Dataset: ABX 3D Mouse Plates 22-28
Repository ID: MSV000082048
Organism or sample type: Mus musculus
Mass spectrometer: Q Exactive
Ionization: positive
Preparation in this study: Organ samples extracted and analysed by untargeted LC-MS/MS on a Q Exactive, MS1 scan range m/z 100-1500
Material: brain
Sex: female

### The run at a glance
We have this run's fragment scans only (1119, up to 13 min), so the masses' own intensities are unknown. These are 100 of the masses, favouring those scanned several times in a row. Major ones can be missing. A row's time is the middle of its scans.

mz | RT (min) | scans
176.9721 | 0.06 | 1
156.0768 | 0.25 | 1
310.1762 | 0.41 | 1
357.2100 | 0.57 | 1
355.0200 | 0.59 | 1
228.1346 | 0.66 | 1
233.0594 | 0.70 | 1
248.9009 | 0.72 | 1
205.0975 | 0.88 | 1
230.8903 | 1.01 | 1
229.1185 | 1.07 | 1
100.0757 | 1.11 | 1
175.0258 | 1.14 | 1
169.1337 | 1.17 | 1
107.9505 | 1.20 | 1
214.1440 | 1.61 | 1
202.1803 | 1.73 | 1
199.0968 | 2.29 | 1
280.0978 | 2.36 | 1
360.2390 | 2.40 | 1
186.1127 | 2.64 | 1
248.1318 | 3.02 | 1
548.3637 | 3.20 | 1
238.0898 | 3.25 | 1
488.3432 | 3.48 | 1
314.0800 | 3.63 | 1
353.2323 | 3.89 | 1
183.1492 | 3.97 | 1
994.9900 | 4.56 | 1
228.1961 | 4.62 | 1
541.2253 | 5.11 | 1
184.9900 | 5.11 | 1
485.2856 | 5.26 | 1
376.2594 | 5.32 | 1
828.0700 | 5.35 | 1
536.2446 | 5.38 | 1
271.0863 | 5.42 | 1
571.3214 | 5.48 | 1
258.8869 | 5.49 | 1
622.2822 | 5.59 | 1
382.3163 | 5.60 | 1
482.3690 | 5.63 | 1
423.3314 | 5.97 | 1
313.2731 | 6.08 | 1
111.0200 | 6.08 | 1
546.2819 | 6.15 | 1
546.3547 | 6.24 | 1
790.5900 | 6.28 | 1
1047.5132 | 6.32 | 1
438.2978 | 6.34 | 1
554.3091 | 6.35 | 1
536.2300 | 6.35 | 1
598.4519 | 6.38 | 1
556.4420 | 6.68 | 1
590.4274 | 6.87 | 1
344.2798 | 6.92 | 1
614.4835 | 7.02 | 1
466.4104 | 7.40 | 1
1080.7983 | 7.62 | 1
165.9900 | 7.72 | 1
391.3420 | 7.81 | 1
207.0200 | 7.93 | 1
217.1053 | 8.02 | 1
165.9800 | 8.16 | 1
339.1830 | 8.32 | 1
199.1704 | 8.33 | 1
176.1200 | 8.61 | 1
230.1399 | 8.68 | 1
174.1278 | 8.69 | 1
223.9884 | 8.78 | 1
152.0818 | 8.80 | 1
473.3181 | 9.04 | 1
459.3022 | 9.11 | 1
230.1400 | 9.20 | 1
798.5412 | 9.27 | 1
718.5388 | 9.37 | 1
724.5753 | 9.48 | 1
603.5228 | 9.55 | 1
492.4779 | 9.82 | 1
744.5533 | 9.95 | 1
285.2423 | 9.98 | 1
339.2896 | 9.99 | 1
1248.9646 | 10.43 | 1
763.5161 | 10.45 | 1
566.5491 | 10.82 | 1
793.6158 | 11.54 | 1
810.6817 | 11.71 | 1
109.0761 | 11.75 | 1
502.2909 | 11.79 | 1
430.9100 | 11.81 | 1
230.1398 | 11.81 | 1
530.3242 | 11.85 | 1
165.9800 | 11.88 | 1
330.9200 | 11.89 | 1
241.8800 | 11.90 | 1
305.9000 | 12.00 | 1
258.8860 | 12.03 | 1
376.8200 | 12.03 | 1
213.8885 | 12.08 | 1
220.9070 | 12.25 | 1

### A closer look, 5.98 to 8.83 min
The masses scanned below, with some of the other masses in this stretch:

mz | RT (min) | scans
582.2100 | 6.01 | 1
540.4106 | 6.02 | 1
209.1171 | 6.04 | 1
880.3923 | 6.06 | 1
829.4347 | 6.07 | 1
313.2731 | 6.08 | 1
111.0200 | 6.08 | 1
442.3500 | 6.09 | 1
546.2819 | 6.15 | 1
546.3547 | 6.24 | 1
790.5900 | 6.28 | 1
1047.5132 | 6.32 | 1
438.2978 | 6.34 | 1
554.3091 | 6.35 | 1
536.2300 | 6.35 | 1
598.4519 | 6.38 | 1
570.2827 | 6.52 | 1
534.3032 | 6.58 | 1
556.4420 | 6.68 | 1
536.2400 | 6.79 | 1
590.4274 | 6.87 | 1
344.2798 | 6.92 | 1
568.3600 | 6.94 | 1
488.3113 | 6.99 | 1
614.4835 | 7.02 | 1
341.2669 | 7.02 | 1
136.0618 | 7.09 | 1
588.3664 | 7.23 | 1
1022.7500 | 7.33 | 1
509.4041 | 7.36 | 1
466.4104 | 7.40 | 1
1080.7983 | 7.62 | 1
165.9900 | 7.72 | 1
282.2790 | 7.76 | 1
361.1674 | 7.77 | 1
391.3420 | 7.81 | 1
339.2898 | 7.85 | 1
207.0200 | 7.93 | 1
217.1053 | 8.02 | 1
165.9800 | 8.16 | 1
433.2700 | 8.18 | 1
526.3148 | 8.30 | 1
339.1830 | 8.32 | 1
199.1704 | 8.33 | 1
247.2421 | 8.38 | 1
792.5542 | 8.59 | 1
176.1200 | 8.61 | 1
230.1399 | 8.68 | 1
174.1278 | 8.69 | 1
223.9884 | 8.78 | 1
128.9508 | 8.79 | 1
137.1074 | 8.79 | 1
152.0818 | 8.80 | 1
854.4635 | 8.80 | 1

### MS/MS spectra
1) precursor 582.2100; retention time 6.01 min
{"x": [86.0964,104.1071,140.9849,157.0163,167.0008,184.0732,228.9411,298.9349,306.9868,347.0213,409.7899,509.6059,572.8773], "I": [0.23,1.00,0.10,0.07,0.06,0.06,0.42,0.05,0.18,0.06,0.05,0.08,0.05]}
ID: Low-mass fragments fit 104.1071 C5H14NO+, 86.0964 C5H12N+. No formula scored well. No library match.

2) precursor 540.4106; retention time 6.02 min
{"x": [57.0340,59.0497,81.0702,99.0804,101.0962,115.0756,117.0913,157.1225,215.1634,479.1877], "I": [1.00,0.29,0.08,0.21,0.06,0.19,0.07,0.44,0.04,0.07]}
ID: C27H58NO9+; most likely C27H54O9 as [M+NH4]+. No structure assigned. Class: Organooxygen compounds.
Candidates for C27H54O9 [M+NH4]+, with the chance of each: C=CCOCC(C)OCC(C)OCC(C)OCC(C)OCC(C)OCC(C)OCC(C)OCC(C)O (in silico): 0.19; C=CCOC(C)COC(C)COC(C)COC(C)COC(C)COC(C)COC(C)COC(C)CO (in silico): 0.03; something else: 0.78
Peak assignments: 57.0340 C3H5O+; 59.0497 C3H7O+; 81.0702 C6H9+; 99.0804 C6H11O+; 101.0962 C6H13O+; 115.0756 C6H11O2+; 117.0913 C6H13O2+; 157.1225 C9H17O2+

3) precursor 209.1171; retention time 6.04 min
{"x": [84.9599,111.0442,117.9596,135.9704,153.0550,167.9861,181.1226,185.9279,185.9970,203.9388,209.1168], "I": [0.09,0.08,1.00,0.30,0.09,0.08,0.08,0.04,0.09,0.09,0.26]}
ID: Tentative composition C12H17O3+. Some main peaks are unassigned, so the spectrum may be mixed.

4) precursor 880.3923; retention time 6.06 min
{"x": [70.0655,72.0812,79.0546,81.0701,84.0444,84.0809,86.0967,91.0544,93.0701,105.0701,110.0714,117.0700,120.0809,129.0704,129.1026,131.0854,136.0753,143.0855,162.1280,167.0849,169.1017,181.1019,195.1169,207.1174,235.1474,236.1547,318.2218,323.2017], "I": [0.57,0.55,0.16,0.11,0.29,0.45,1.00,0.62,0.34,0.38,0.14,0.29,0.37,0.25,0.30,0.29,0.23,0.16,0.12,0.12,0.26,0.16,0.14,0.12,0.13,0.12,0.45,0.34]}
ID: Low-mass fragments fit 169.1017 C13H13+, 162.1280 C11H16N+, 143.0855 C11H11+, 131.0854 C10H11+, 129.1026 C6H13N2O+, 129.0704 C10H9+, 120.0809 C8H10N+, 117.0700 C9H9+, 110.0714 C5H8N3+, 105.0701 C8H9+, 93.0701 C7H9+, 91.0544 C7H7+, 86.0967 C5H12N+, 84.0809 C5H10N+, 84.0444 C4H6NO+, 81.0701 C6H9+, 79.0546 C6H7+, 72.0812 C4H10N+, 70.0655 C4H8N+. No formula scored well. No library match.

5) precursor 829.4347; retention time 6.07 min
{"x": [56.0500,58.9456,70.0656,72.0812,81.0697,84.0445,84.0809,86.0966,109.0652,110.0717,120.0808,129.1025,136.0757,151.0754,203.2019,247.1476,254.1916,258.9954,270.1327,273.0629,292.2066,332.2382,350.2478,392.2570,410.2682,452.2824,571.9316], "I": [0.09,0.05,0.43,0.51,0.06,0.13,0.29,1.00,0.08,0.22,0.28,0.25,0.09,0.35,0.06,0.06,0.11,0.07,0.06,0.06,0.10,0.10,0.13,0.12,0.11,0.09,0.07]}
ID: Low-mass fragments fit 136.0757 C8H10NO+, 129.1025 C6H13N2O+, 120.0808 C8H10N+, 110.0717 C5H8N3+, 109.0652 C7H9O+, 86.0966 C5H12N+, 84.0809 C5H10N+, 84.0445 C4H6NO+, 81.0697 C6H9+, 72.0812 C4H10N+, 70.0656 C4H8N+, 56.0500 C3H6N+. No formula scored well. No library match.

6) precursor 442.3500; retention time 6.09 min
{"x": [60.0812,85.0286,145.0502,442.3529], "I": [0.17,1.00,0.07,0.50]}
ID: Low-mass fragments fit 85.0286 C4H5O2+, 60.0812 C3H10N+. No formula scored well. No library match.

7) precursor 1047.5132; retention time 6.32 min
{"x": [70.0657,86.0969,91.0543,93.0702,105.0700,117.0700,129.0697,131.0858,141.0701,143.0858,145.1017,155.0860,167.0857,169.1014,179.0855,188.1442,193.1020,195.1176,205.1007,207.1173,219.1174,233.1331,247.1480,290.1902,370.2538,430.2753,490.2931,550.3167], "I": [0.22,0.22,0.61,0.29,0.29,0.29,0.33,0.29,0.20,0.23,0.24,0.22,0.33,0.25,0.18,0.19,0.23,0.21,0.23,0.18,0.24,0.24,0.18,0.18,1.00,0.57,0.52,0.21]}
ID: Low-mass fragments fit 169.1014 C13H13+, 155.0860 C12H11+, 145.1017 C11H13+, 143.0858 C11H11+, 141.0701 C11H9+, 131.0858 C10H11+, 129.0697 C10H9+, 117.0700 C9H9+, 105.0700 C8H9+, 93.0702 C7H9+, 91.0543 C7H7+, 86.0969 C5H12N+, 70.0657 C4H8N+. No formula scored well. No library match.

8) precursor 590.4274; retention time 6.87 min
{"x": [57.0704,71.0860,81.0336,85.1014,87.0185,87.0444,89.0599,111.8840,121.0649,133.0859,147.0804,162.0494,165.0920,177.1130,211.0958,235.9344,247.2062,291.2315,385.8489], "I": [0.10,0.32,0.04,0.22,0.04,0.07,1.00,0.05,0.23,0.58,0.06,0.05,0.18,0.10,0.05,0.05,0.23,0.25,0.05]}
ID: [M+NH4]+ of C31H56O9; a weak lead is CCCCCCCCCc1ccc(OCCOCCOCCOCCOCCOCCOCCOCCO)cc1 or something close to it. Class: Phenol ethers.
Candidates for C31H56O9 [M+NH4]+, with the chance of each: CCCCCCCCCc1ccc(OCCOCCOCCOCCOCCOCCOCCOCCO)cc1: 0.42; CCCCCCC(C)(C)c1ccc(OCCOCCOCCOCCOCCOCCOCCOCCO)cc1: 0.07; CCC(C)CCC(CC)c1ccc(OCCOCCOCCOCCOCCOCCOCCOCCO)cc1: 0.03; something else: 0.48
Peak assignments: 57.0704 C4H9+; 71.0860 C5H11+; 81.0336 C5H5O+; 85.1014 C6H13+; 87.0444 C4H7O2+; 121.0649 C8H9O+; 147.0804 C10H11O+; 165.0920 C10H13O2+; 211.0958 C11H15O4+; 247.2062 C17H27O+; 291.2315 C19H31O2+

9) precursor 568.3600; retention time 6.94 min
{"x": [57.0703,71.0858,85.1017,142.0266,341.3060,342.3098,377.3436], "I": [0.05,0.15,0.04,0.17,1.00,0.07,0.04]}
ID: Low-mass fragments fit 71.0858 C5H11+. Ranked ion formulas (unconfirmed): C27H55NO9P+, score 0.25. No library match.

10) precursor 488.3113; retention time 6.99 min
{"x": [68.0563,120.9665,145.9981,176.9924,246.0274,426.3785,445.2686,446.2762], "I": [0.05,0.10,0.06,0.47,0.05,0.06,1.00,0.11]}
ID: Probably LPE O-18:1, C23H48NO6P, as [M+Na]+.
Peak assignments: 145.9981 C2H6NNaO3P+; 176.9924 C3H7NaO5P+; 445.2686 C21H43NaO6P+

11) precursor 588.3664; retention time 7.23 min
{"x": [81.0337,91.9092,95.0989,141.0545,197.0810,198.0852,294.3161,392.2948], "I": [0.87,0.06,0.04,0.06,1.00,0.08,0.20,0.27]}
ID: Tentative composition C30H55NO8P+. This ion alone may not settle the call.
Peak assignments: 81.0337 C5H5O+; 141.0545 C7H9O3+; 197.0810 C10H13O4+; 294.3161 C20H40N+; 392.2948 C27H38NO+

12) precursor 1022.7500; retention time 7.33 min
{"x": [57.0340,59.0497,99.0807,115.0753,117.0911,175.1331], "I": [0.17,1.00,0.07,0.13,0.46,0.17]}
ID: Low-mass fragments fit 117.0911 C6H13O2+, 115.0753 C6H11O2+, 99.0807 C6H11O+, 59.0497 C3H7O+, 57.0340 C3H5O+. No formula scored well. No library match.

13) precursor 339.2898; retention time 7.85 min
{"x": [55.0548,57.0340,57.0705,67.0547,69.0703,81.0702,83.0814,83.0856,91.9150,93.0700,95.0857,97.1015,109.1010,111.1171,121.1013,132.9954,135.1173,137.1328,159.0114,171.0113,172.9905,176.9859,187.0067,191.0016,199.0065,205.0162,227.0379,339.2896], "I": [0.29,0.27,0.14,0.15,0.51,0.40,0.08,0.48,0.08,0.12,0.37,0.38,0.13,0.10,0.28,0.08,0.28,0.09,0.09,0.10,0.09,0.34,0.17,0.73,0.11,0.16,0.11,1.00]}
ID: Composition C21H39O3+; not identified further. Class: Glycerolipids. This scan alone may not settle the call.
Peak assignments: 55.0548 C4H7+; 57.0340 C3H5O+; 57.0705 C4H9+; 67.0547 C5H7+; 69.0703 C5H9+; 81.0702 C6H9+; 83.0856 C6H11+; 93.0700 C7H9+; 95.0857 C7H11+; 97.1015 C7H13+; 109.1010 C8H13+; 111.1171 C8H15+; 121.1013 C9H13+; 135.1173 C10H15+; 137.1328 C10H17+; 339.2896 precursor

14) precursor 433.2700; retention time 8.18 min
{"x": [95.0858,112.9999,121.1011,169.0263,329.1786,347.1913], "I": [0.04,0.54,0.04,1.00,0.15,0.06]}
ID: Ranked ion formulas (unconfirmed): C20H43NaO6P+, score 0.08. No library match.

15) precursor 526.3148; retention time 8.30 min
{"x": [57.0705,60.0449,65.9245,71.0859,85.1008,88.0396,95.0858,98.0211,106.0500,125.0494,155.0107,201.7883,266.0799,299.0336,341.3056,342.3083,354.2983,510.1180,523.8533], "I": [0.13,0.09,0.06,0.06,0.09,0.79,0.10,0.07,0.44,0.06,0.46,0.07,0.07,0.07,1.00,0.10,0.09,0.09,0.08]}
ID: A weak lead: LPS 18:0, C24H48NO9P, [M+H]+.
Peak assignments: 57.0705 C4H9+; 60.0449 C2H6NO+; 71.0859 C5H11+; 85.1008 C6H13+; 88.0396 C3H6NO2+; 95.0858 C7H11+; 106.0500 C3H8NO3+; 155.0107 C3H8O5P+; 266.0799 C9H17NO6P+; 341.3056 C21H41O3+

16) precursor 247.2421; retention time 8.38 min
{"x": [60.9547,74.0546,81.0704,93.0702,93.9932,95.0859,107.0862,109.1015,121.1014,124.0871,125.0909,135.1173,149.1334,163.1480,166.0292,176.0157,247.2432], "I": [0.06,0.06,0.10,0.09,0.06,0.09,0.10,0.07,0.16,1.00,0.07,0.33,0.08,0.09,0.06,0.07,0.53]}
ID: Composition C18H31+; not identified further.

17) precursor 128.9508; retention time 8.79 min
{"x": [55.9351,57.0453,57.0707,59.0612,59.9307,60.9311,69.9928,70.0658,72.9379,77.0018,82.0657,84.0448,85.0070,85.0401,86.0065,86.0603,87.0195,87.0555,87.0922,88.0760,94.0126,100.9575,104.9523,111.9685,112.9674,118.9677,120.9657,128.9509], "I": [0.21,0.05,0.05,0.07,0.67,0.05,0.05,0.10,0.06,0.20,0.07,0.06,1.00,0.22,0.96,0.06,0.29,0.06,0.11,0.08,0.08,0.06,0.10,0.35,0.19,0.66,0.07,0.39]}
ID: Reads as inorganic or metal-containing ion.

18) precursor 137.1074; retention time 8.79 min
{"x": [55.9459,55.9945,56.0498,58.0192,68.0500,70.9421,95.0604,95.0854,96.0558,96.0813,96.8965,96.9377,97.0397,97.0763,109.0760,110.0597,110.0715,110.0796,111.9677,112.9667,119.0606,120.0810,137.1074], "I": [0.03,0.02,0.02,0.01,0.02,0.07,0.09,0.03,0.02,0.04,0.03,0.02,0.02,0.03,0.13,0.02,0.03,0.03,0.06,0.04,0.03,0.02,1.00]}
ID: Composition C8H13N2+; not identified further.

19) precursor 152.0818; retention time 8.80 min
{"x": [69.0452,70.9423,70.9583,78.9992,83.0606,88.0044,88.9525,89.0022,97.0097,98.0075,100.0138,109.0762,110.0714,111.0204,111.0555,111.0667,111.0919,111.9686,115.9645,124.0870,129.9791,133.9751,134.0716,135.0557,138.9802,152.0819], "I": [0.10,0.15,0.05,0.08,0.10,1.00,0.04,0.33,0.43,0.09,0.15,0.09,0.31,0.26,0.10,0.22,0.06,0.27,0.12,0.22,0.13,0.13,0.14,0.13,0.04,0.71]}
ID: Tentative composition C7H10N3O+.

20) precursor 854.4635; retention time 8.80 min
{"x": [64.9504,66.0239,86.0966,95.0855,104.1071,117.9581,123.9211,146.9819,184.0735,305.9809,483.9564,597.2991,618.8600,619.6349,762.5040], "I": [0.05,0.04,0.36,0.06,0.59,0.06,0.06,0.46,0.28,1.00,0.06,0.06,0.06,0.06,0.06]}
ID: Low-mass fragments fit 104.1071 C5H14NO+, 95.0855 C7H11+, 86.0966 C5H12N+. No formula scored well. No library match.

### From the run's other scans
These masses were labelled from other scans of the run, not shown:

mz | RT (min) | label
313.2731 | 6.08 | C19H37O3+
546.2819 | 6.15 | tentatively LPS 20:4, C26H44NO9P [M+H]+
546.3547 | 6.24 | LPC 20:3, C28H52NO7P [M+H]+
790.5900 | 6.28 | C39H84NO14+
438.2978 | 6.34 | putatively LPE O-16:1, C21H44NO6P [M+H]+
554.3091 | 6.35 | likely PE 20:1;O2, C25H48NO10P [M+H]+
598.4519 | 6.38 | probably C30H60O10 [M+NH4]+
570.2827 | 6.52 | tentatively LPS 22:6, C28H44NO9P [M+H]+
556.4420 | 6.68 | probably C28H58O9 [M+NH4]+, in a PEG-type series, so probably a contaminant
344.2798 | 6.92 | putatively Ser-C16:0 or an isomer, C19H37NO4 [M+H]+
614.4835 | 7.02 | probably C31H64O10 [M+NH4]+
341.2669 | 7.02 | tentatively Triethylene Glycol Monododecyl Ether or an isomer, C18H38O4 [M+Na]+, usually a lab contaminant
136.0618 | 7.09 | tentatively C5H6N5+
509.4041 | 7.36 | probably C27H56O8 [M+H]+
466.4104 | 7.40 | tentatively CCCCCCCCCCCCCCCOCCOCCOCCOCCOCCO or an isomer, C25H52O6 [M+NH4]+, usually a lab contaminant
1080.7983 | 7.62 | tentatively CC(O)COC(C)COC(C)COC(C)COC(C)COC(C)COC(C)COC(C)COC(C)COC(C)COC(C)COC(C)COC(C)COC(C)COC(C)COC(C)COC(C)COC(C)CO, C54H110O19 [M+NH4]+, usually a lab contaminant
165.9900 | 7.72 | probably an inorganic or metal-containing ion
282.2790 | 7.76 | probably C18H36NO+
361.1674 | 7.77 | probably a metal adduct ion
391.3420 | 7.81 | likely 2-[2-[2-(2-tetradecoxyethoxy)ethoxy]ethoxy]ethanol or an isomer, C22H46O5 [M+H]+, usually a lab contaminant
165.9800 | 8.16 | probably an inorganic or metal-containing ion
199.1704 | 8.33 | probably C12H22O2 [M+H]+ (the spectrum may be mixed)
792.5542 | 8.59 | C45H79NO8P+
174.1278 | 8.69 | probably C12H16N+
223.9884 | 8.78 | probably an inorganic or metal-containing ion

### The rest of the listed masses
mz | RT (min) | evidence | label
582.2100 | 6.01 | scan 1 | unlabelled
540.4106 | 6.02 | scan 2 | probably C27H54O9 [M+NH4]+
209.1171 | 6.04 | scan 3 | tentatively C12H17O3+ (the spectrum may be mixed)
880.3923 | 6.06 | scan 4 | unlabelled
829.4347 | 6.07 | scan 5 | unlabelled
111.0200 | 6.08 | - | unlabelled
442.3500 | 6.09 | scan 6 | unlabelled
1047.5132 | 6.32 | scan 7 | unlabelled
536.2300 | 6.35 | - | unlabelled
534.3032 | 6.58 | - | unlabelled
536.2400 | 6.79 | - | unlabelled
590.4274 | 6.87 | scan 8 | tentatively CCCCCCCCCc1ccc(OCCOCCOCCOCCOCCOCCOCCOCCO)cc1 or an isomer, C31H56O9 [M+NH4]+, usually a lab contaminant
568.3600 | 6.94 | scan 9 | unlabelled
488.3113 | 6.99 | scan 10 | likely LPE O-18:1, C23H48NO6P [M+Na]+
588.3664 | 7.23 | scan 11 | tentatively C30H55NO8P+
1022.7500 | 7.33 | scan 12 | unlabelled
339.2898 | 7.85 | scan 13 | probably C21H39O3+
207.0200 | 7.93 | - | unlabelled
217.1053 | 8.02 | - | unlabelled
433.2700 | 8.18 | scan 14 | unlabelled
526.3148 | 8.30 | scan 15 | tentatively LPS 18:0, C24H48NO9P [M+H]+
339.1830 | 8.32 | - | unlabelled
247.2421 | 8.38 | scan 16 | probably C18H31+
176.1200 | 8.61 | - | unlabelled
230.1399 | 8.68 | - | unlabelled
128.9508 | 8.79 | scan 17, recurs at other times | probably an inorganic or metal-containing ion (perhaps background, or a peak's tail)
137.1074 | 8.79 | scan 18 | probably C8H13N2+
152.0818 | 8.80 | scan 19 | tentatively C7H10N3O+
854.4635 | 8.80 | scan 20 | unlabelled